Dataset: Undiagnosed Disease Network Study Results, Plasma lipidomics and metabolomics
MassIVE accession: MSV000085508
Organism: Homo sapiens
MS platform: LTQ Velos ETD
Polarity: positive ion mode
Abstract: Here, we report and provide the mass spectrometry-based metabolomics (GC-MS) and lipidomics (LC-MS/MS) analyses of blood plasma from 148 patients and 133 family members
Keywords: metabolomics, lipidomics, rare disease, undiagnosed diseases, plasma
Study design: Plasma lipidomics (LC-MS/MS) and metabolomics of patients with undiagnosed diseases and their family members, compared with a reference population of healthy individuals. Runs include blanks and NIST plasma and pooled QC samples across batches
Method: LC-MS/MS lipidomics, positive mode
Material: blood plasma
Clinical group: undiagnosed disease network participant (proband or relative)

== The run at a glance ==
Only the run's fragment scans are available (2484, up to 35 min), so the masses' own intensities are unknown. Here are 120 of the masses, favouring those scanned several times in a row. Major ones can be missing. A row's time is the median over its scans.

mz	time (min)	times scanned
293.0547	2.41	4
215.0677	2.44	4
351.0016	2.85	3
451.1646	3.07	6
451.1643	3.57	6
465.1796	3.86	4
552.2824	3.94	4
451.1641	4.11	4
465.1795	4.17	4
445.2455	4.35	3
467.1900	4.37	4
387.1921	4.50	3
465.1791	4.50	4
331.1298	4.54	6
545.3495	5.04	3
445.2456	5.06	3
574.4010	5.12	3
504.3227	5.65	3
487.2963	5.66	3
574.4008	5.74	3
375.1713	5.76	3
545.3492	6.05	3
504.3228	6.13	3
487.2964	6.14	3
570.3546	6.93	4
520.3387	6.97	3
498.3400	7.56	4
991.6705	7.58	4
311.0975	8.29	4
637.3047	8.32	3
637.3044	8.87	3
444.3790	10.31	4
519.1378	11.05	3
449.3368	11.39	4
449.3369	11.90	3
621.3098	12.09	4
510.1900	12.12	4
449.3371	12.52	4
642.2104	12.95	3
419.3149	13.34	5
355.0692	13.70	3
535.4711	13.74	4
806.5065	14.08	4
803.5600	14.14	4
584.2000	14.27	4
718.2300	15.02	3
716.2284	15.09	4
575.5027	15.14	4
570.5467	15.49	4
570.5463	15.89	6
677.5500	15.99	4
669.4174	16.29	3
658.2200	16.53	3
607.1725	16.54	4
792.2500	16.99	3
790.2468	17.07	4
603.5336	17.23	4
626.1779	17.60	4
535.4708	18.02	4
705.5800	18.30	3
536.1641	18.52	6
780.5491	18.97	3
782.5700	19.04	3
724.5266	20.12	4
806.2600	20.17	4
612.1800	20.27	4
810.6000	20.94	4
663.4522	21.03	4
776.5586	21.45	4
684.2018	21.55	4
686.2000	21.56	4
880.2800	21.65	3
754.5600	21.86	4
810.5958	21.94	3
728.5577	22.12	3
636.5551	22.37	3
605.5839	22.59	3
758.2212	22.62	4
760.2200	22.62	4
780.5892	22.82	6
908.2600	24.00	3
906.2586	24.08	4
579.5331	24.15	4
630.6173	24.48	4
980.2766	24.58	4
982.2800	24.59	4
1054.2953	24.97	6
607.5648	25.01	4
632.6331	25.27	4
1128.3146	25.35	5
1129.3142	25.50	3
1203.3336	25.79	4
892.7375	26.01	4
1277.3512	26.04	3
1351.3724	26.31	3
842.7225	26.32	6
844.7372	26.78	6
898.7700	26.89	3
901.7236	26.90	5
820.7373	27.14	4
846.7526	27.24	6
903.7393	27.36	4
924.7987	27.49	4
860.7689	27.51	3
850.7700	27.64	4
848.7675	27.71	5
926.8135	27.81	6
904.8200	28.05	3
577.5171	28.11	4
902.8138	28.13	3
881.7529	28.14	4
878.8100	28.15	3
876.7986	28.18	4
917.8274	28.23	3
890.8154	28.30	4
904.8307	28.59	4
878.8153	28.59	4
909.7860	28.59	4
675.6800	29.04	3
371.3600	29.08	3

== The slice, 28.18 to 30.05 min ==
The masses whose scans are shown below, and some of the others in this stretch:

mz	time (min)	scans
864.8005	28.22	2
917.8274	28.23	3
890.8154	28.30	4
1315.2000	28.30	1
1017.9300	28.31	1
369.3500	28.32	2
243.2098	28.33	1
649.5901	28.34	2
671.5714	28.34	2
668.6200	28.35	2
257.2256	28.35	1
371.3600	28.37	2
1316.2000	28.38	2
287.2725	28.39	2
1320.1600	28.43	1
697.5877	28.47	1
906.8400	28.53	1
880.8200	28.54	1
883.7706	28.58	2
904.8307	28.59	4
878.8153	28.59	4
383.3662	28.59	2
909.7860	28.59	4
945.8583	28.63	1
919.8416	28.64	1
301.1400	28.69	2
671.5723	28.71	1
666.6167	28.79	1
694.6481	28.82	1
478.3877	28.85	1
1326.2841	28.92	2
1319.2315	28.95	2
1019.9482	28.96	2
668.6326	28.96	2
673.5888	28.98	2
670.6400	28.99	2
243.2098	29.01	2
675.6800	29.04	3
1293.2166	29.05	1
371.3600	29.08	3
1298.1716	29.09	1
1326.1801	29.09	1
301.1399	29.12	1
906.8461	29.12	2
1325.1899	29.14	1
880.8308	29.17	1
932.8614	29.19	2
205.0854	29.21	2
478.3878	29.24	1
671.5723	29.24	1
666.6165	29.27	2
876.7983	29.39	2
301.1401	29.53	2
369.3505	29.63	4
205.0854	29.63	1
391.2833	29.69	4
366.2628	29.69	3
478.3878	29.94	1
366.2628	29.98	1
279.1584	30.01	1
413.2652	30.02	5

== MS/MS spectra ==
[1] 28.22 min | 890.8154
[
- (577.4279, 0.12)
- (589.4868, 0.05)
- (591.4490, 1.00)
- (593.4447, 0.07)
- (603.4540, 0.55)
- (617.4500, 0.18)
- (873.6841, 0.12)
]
The ion is C56H108NO6+. This scan alone may not settle the call. Much of the strong signal is not assigned to this ion.

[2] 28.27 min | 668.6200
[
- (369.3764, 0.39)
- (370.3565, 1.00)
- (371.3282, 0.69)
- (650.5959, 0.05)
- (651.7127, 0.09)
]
Ion formula probably C41H82NO5+. This scan alone may not settle the call. Much of the strong signal is not assigned to this ion.

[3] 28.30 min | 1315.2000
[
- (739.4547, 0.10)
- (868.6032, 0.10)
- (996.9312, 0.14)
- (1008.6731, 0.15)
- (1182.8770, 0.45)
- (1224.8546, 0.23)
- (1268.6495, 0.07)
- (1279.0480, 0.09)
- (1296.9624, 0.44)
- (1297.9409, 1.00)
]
Ion formula probably C90H156NO4+. Another ion of the same compound would help confirm this. Much of the strong signal is not assigned to this ion.

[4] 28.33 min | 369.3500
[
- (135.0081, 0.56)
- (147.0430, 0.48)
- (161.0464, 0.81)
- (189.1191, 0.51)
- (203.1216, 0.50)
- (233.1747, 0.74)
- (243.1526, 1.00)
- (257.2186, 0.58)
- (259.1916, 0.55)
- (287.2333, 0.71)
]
The ion is C27H45+. This scan alone may not settle the call. Much of the strong signal is not assigned to this ion.

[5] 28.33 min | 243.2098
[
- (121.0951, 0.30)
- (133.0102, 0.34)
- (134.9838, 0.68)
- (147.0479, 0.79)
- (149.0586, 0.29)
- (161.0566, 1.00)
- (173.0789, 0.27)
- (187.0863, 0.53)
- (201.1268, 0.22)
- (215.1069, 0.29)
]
The ion is C18H27+. This scan alone may not settle the call. Much of the strong signal is not assigned to this ion.

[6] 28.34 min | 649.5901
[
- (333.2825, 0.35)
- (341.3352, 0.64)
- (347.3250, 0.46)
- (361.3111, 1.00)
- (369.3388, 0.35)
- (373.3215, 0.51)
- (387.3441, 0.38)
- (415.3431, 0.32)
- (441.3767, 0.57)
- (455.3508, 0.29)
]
Ion formula probably C45H77O2+. This scan alone may not settle the call. Much of the strong signal is not assigned to this ion.

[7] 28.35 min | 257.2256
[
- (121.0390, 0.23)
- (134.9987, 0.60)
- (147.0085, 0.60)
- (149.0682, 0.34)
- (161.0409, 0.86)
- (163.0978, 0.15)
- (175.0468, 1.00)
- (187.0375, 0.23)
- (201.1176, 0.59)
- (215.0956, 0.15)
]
The ion is C19H29+. This scan alone may not settle the call. Much of the strong signal is not assigned to this ion.

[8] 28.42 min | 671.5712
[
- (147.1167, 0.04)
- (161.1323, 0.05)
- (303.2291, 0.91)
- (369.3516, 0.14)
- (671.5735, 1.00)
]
Tentatively the lipid CE 18:2 (C45H76O2, [M+Na]+). Confidence 0.58.
Assigned peaks: m/z 671.5735 precursor | m/z 369.3516 C27H45+ | m/z 303.2291 C18H32NaO2+ | m/z 161.1323 C12H17+ | m/z 147.1167 C11H15+

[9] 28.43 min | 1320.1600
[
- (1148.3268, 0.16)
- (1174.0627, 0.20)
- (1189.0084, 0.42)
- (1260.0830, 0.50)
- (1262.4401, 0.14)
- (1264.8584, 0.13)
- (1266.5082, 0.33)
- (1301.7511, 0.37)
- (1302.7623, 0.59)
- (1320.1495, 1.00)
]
The ion is C90H152NaO4+. Another ion of the same compound would help confirm this. Much of the strong signal is not assigned to this ion.

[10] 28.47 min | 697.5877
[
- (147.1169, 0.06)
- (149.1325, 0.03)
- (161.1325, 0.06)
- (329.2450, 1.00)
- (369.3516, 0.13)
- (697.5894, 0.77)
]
Ion C47H78NaO2+, likely [M+Na]+ of C47H78O2; structure open. Confidence 0.95. Likely class: Steroids and steroid derivatives.
Assigned peaks: m/z 697.5894 precursor | m/z 369.3516 C27H45+ | m/z 329.2450 C20H34NaO2+ | m/z 161.1325 C12H17+ | m/z 147.1169 C11H15+

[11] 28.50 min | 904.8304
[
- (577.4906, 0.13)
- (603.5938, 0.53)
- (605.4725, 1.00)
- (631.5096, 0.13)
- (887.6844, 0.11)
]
Ion formula probably C57H110NO6+. Much of the strong signal is not assigned to this ion.

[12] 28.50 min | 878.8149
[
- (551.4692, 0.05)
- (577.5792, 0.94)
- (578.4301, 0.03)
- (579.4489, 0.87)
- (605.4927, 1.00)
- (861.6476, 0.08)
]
Ion formula probably C55H108NO6+. Much of the strong signal is not assigned to this ion.

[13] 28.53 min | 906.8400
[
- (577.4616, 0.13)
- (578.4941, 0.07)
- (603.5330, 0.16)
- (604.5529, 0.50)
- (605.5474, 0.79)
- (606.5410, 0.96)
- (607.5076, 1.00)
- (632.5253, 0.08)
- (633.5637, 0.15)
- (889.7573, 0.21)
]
The ion is C57H110NO6+. What was isolated is the M+2 isotope of that ion.

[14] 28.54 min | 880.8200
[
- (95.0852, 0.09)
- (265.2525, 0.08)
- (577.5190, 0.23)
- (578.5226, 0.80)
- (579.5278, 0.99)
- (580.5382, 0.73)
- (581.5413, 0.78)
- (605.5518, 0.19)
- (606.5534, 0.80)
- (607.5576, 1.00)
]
The ion is C55H108NO6+. What was isolated is the M+2 isotope of that ion.

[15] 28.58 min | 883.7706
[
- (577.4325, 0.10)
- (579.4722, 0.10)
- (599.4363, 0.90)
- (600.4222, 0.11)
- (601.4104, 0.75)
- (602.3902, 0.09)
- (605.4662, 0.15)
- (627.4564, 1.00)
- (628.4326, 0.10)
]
The ion is C55H104NaO6+. This scan alone may not settle the call. Much of the strong signal is not assigned to this ion.

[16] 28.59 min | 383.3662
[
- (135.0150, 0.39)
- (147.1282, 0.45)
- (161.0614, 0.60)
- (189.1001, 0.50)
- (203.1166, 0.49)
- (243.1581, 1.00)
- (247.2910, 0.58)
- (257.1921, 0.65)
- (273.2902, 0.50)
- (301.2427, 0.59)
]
The ion is C28H47+. This scan alone may not settle the call. Much of the strong signal is not assigned to this ion.

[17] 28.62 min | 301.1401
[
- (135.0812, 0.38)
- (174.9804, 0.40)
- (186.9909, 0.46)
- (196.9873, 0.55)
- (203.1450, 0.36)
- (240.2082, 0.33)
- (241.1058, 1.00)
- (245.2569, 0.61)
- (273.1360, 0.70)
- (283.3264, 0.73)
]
Ion formula probably C16H22NaO4+.

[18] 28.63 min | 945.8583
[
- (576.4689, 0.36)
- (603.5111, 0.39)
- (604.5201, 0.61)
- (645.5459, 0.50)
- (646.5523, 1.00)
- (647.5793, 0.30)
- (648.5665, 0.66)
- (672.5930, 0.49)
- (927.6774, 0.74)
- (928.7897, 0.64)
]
Ion formula probably C59H113N2O6+. Another ion of the same compound would help confirm this.

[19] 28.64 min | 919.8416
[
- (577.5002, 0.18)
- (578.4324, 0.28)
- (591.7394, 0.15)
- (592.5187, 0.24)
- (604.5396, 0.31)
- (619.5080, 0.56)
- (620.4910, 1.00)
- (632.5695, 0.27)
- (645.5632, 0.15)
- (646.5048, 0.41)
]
Ion formula probably C57H111N2O6+. Another ion of the same compound would help confirm this. Much of the strong signal is not assigned to this ion.

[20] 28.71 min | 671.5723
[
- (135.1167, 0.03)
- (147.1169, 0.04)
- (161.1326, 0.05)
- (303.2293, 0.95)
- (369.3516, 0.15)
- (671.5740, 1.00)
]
Tentatively the lipid CE 18:2 (C45H76O2, [M+Na]+). Confidence 0.58.
Assigned peaks: m/z 671.5740 precursor | m/z 369.3516 C27H45+ | m/z 303.2293 C18H32NaO2+ | m/z 161.1326 C12H17+

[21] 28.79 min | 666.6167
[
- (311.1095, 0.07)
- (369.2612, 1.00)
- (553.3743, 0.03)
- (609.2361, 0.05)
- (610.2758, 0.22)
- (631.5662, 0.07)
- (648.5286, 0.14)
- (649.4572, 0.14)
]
Appears at about the same time as scan 20, and the two masses fit one molecule, C45H76O2, as [M+Na]+ there and [M+NH4]+ here. That would make the ion C45H80NO2+.

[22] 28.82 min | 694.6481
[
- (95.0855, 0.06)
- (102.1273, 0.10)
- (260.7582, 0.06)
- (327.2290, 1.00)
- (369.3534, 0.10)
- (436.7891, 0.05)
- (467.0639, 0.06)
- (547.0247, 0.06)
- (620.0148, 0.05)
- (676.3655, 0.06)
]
Ion formula probably C47H84NO2+. This scan alone may not settle the call.

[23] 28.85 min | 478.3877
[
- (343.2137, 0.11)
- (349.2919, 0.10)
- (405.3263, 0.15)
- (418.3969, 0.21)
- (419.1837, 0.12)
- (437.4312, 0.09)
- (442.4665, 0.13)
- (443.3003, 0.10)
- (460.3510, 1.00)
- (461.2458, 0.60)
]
Ion formula probably C29H52NO4+.

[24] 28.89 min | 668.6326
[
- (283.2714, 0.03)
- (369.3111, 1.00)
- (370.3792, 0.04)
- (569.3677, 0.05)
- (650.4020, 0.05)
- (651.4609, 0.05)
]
The ion is C45H82NO2+. This scan alone may not settle the call. Much of the strong signal is not assigned to this ion.

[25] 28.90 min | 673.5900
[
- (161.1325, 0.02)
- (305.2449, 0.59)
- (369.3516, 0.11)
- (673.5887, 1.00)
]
Ion C45H78NaO2+, likely [M+Na]+ of C45H78O2; structure open. Confidence 0.81. Likely class: Steroids and steroid derivatives.
Assigned peaks: m/z 673.5887 precursor | m/z 369.3516 C27H45+ | m/z 305.2449 C18H34NaO2+

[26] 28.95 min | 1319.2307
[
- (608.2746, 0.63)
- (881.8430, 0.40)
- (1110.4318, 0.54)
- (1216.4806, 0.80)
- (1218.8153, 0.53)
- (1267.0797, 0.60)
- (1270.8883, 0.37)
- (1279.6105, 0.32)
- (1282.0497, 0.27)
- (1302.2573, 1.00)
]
Ion formula probably C90H160NO4+. Another ion of the same compound would help confirm this. Much of the strong signal is not assigned to this ion.

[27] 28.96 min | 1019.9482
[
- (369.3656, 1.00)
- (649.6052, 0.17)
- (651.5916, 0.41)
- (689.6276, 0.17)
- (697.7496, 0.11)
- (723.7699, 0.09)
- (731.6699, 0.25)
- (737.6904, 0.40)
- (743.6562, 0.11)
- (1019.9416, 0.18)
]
Ion formula probably C72H123O2+. This scan alone may not settle the call.

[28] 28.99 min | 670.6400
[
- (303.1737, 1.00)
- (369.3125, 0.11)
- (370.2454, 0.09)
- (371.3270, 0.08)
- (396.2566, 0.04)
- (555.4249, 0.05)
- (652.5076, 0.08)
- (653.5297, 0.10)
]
Ion formula probably C45H82NO2+. What was isolated is the M+2 isotope of that ion.

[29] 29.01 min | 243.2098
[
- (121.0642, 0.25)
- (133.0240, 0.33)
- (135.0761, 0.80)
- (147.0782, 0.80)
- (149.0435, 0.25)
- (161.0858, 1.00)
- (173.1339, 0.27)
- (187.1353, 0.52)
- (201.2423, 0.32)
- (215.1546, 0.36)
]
The ion is C18H27+. This scan alone may not settle the call. Much of the strong signal is not assigned to this ion.

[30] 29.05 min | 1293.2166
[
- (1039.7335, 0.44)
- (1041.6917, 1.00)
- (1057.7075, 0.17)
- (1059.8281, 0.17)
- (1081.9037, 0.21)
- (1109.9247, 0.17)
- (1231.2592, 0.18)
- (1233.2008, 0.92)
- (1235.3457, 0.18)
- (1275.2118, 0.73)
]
Mass differences fit H2O to 1275.2118, C2H4O2 to 1233.2008.

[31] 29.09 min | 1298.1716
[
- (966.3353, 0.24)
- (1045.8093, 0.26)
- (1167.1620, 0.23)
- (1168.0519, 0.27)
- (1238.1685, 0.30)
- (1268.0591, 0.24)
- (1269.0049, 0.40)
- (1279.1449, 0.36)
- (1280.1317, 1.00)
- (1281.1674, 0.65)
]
Ion formula probably C90H153O4+. Another ion of the same compound would help confirm this.

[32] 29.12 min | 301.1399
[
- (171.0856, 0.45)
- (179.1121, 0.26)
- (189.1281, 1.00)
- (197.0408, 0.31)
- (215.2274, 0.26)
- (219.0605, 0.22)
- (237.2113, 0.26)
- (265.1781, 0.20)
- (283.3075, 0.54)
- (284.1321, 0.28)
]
Ion formula probably C16H22NaO4+. This scan alone may not settle the call.

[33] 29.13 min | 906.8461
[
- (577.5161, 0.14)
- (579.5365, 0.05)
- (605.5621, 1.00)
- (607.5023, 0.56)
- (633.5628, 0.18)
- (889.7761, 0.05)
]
The ion is C57H112NO6+.

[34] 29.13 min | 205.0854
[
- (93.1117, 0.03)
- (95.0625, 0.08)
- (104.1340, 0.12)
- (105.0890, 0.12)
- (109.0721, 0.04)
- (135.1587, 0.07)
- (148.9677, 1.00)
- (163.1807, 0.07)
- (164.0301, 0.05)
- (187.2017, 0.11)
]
Ion formula probably C12H13O3+. This scan alone may not settle the call. Much of the strong signal is not assigned to this ion.

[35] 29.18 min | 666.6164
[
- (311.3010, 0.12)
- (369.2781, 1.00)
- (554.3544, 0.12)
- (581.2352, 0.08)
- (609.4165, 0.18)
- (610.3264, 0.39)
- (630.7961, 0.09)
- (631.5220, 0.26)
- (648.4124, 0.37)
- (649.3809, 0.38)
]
Ion formula probably C45H80NO2+. This scan alone may not settle the call. Much of the strong signal is not assigned to this ion.

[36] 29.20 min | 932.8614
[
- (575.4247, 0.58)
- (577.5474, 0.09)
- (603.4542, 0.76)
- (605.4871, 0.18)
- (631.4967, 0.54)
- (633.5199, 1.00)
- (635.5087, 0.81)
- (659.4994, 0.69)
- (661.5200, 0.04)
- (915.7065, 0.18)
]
Ion formula probably C59H114NO6+. Much of the strong signal is not assigned to this ion.

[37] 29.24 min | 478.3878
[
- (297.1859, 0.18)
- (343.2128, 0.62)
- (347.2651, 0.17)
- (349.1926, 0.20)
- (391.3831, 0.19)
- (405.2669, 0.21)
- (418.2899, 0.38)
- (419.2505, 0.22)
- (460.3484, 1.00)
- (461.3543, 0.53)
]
Ion formula probably C29H52NO4+. Much of the strong signal is not assigned to this ion.

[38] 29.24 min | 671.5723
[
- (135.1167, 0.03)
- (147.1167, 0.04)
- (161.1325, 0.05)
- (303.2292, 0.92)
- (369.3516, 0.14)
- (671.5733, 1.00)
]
Tentative: CE 18:2 (C45H76O2, [M+Na]+). Compound class: cholesteryl ester.
Assigned peaks: m/z 671.5733 precursor | m/z 369.3516 C27H45+ | m/z 303.2292 C18H32NaO2+ | m/z 161.1325 C12H17+

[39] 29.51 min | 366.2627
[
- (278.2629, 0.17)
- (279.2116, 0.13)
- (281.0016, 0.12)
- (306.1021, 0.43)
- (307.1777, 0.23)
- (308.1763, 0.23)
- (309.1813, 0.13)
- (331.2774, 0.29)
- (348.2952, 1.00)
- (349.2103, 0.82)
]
Ion formula probably C21H36NO4+. This scan alone may not settle the call. Much of the strong signal is not assigned to this ion.

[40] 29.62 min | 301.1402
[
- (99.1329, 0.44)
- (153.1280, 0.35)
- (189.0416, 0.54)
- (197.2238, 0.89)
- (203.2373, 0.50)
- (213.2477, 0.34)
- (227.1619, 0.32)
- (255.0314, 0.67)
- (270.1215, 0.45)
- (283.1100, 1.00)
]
Ion formula probably C16H22NaO4+. This scan alone may not settle the call.

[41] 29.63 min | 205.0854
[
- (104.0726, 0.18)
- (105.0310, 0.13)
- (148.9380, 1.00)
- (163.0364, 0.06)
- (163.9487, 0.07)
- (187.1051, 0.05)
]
Ion formula probably C12H13O3+. This scan alone may not settle the call. Much of the strong signal is not assigned to this ion.

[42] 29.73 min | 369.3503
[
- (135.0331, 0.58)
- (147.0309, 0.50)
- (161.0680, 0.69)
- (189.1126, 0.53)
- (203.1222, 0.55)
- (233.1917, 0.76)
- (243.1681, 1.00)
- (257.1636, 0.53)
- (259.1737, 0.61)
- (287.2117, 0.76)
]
The ion is C27H45+. This scan alone may not settle the call. Much of the strong signal is not assigned to this ion.

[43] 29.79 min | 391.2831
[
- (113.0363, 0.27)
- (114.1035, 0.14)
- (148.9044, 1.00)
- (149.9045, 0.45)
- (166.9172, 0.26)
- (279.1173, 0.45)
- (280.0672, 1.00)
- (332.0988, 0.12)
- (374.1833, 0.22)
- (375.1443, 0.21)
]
The ion is C24H39O4+. This scan alone may not settle the call. Much of the strong signal is not assigned to this ion.

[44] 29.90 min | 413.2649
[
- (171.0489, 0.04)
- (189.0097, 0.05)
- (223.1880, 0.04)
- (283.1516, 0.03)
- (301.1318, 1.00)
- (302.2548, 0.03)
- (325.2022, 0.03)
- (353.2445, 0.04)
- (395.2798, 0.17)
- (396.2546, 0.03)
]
Ion formula probably C24H38NaO4+. This scan alone may not settle the call.

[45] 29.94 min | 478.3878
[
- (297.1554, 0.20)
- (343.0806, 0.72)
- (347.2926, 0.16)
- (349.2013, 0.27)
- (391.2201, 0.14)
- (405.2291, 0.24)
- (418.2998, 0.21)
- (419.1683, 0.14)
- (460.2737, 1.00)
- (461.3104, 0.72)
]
Ion formula probably C29H52NO4+. This scan alone may not settle the call. Much of the strong signal is not assigned to this ion.

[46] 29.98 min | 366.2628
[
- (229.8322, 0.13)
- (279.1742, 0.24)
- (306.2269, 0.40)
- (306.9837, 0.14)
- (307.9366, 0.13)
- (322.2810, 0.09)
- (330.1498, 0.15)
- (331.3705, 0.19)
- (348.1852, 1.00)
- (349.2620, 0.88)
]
Ion formula probably C21H36NO4+. Much of the strong signal is not assigned to this ion.

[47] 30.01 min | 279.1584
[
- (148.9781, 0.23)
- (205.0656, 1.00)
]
Ion formula probably C16H23O4+. Much of the strong signal is not assigned to this ion.

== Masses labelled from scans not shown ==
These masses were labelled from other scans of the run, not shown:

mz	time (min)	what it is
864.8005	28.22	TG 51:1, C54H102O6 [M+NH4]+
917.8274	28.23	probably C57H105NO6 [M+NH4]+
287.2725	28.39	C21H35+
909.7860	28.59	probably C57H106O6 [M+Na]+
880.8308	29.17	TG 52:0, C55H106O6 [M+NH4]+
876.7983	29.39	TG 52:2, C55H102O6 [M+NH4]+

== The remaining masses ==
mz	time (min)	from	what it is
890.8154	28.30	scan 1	probably C56H108NO6+ (the spectrum may be mixed)
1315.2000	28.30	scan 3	tentatively C90H156NO4+ (the spectrum may be mixed)
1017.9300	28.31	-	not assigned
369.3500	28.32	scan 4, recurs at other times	probably C27H45+ (the spectrum may be mixed) (perhaps background, or a peak's tail)
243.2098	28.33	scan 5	probably C18H27+ (the spectrum may be mixed)
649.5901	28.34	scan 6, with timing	probably [M+H]+ of the molecule that gives 671.5714 (tentatively CE 18:2)
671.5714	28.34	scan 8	tentatively CE 18:2, C45H76O2 [M+Na]+
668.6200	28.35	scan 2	tentatively C41H82NO5+ (the spectrum may be mixed)
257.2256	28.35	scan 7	probably C19H29+ (the spectrum may be mixed)
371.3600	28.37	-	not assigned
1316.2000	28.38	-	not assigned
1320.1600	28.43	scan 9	probably C90H152NaO4+ (the spectrum may be mixed)
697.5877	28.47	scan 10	probably C47H78O2 [M+Na]+
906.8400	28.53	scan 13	perhaps an isotope peak of C57H110NO6+
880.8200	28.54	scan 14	perhaps an isotope peak of C55H108NO6+
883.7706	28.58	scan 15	probably C55H104NaO6+ (the spectrum may be mixed)
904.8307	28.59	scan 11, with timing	probably [M+NH4]+ of the molecule that gives 909.7860 (C57H106O6)
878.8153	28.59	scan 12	tentatively C55H108NO6+ (the spectrum may be mixed)
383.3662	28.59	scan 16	probably C28H47+ (the spectrum may be mixed)
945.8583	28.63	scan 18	tentatively C59H113N2O6+
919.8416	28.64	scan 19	tentatively C57H111N2O6+ (the spectrum may be mixed)
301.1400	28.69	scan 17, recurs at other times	tentatively C16H22NaO4+ (perhaps background, or a peak's tail)
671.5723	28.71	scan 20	tentatively CE 18:2, C45H76O2 [M+Na]+
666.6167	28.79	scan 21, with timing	probably [M+NH4]+ of the molecule that gives 671.5723 (tentatively CE 18:2)
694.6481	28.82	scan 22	tentatively C47H84NO2+
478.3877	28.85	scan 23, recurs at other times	tentatively C29H52NO4+ (perhaps background, or a peak's tail)
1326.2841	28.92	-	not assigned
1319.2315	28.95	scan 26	tentatively C90H160NO4+ (the spectrum may be mixed)
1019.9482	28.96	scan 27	tentatively C72H123O2+
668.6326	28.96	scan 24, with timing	probably [M+NH4]+ of the molecule that gives 673.5888 (C45H78O2)
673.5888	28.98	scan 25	probably C45H78O2 [M+Na]+
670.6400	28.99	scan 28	perhaps an isotope peak of C45H82NO2+
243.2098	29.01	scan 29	probably C18H27+ (the spectrum may be mixed)
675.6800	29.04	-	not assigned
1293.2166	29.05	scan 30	not assigned
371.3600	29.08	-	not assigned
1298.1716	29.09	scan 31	tentatively C90H153O4+
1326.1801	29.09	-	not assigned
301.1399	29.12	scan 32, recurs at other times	tentatively C16H22NaO4+ (perhaps background, or a peak's tail)
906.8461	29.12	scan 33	probably C57H112NO6+
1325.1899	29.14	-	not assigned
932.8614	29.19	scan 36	tentatively C59H114NO6+ (the spectrum may be mixed)
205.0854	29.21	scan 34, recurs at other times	tentatively C12H13O3+ (the spectrum may be mixed) (perhaps background, or a peak's tail)
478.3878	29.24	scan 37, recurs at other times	tentatively C29H52NO4+ (the spectrum may be mixed) (perhaps background, or a peak's tail)
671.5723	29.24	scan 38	tentatively CE 18:2 or an isomer, C45H76O2 [M+Na]+
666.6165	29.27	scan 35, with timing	probably [M+NH4]+ of the molecule that gives 671.5723 (tentatively CE 18:2 or an isomer)
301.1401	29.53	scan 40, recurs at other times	tentatively C16H22NaO4+ (perhaps background, or a peak's tail)
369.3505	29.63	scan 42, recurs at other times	probably C27H45+ (the spectrum may be mixed) (perhaps background, or a peak's tail)
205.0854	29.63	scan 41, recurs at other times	tentatively C12H13O3+ (the spectrum may be mixed) (perhaps background, or a peak's tail)
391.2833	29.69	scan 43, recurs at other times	probably C24H39O4+ (the spectrum may be mixed) (perhaps background, or a peak's tail)
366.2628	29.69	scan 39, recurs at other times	tentatively C21H36NO4+ (the spectrum may be mixed) (perhaps background, or a peak's tail)
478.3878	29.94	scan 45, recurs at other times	tentatively C29H52NO4+ (the spectrum may be mixed) (perhaps background, or a peak's tail)
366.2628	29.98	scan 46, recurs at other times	tentatively C21H36NO4+ (the spectrum may be mixed) (perhaps background, or a peak's tail)
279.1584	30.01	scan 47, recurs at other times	tentatively C16H23O4+ (the spectrum may be mixed) (perhaps background, or a peak's tail)
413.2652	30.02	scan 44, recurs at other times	tentatively C24H38NaO4+ (perhaps background, or a peak's tail)

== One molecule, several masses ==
- At 28.34 min, 2 masses probably come from one molecule, tentatively CE 18:2 (C45H76O2): 671.5714 [M+Na]+ and 649.5901 [M+H]+.
- At 28.59 min, 2 masses probably come from one molecule, C57H106O6: 909.7860 [M+Na]+ and 904.8307 [M+NH4]+.
- At 28.71 min, 2 masses probably come from one molecule, tentatively CE 18:2 (C45H76O2): 671.5723 [M+Na]+ and 666.6167 [M+NH4]+.
- At 28.98 min, 2 masses probably come from one molecule, C45H78O2: 673.5888 [M+Na]+ and 668.6326 [M+NH4]+.
- At 29.24 min, 2 masses probably come from one molecule, tentatively CE 18:2 or an isomer (C45H76O2): 671.5723 [M+Na]+ and 666.6165 [M+NH4]+.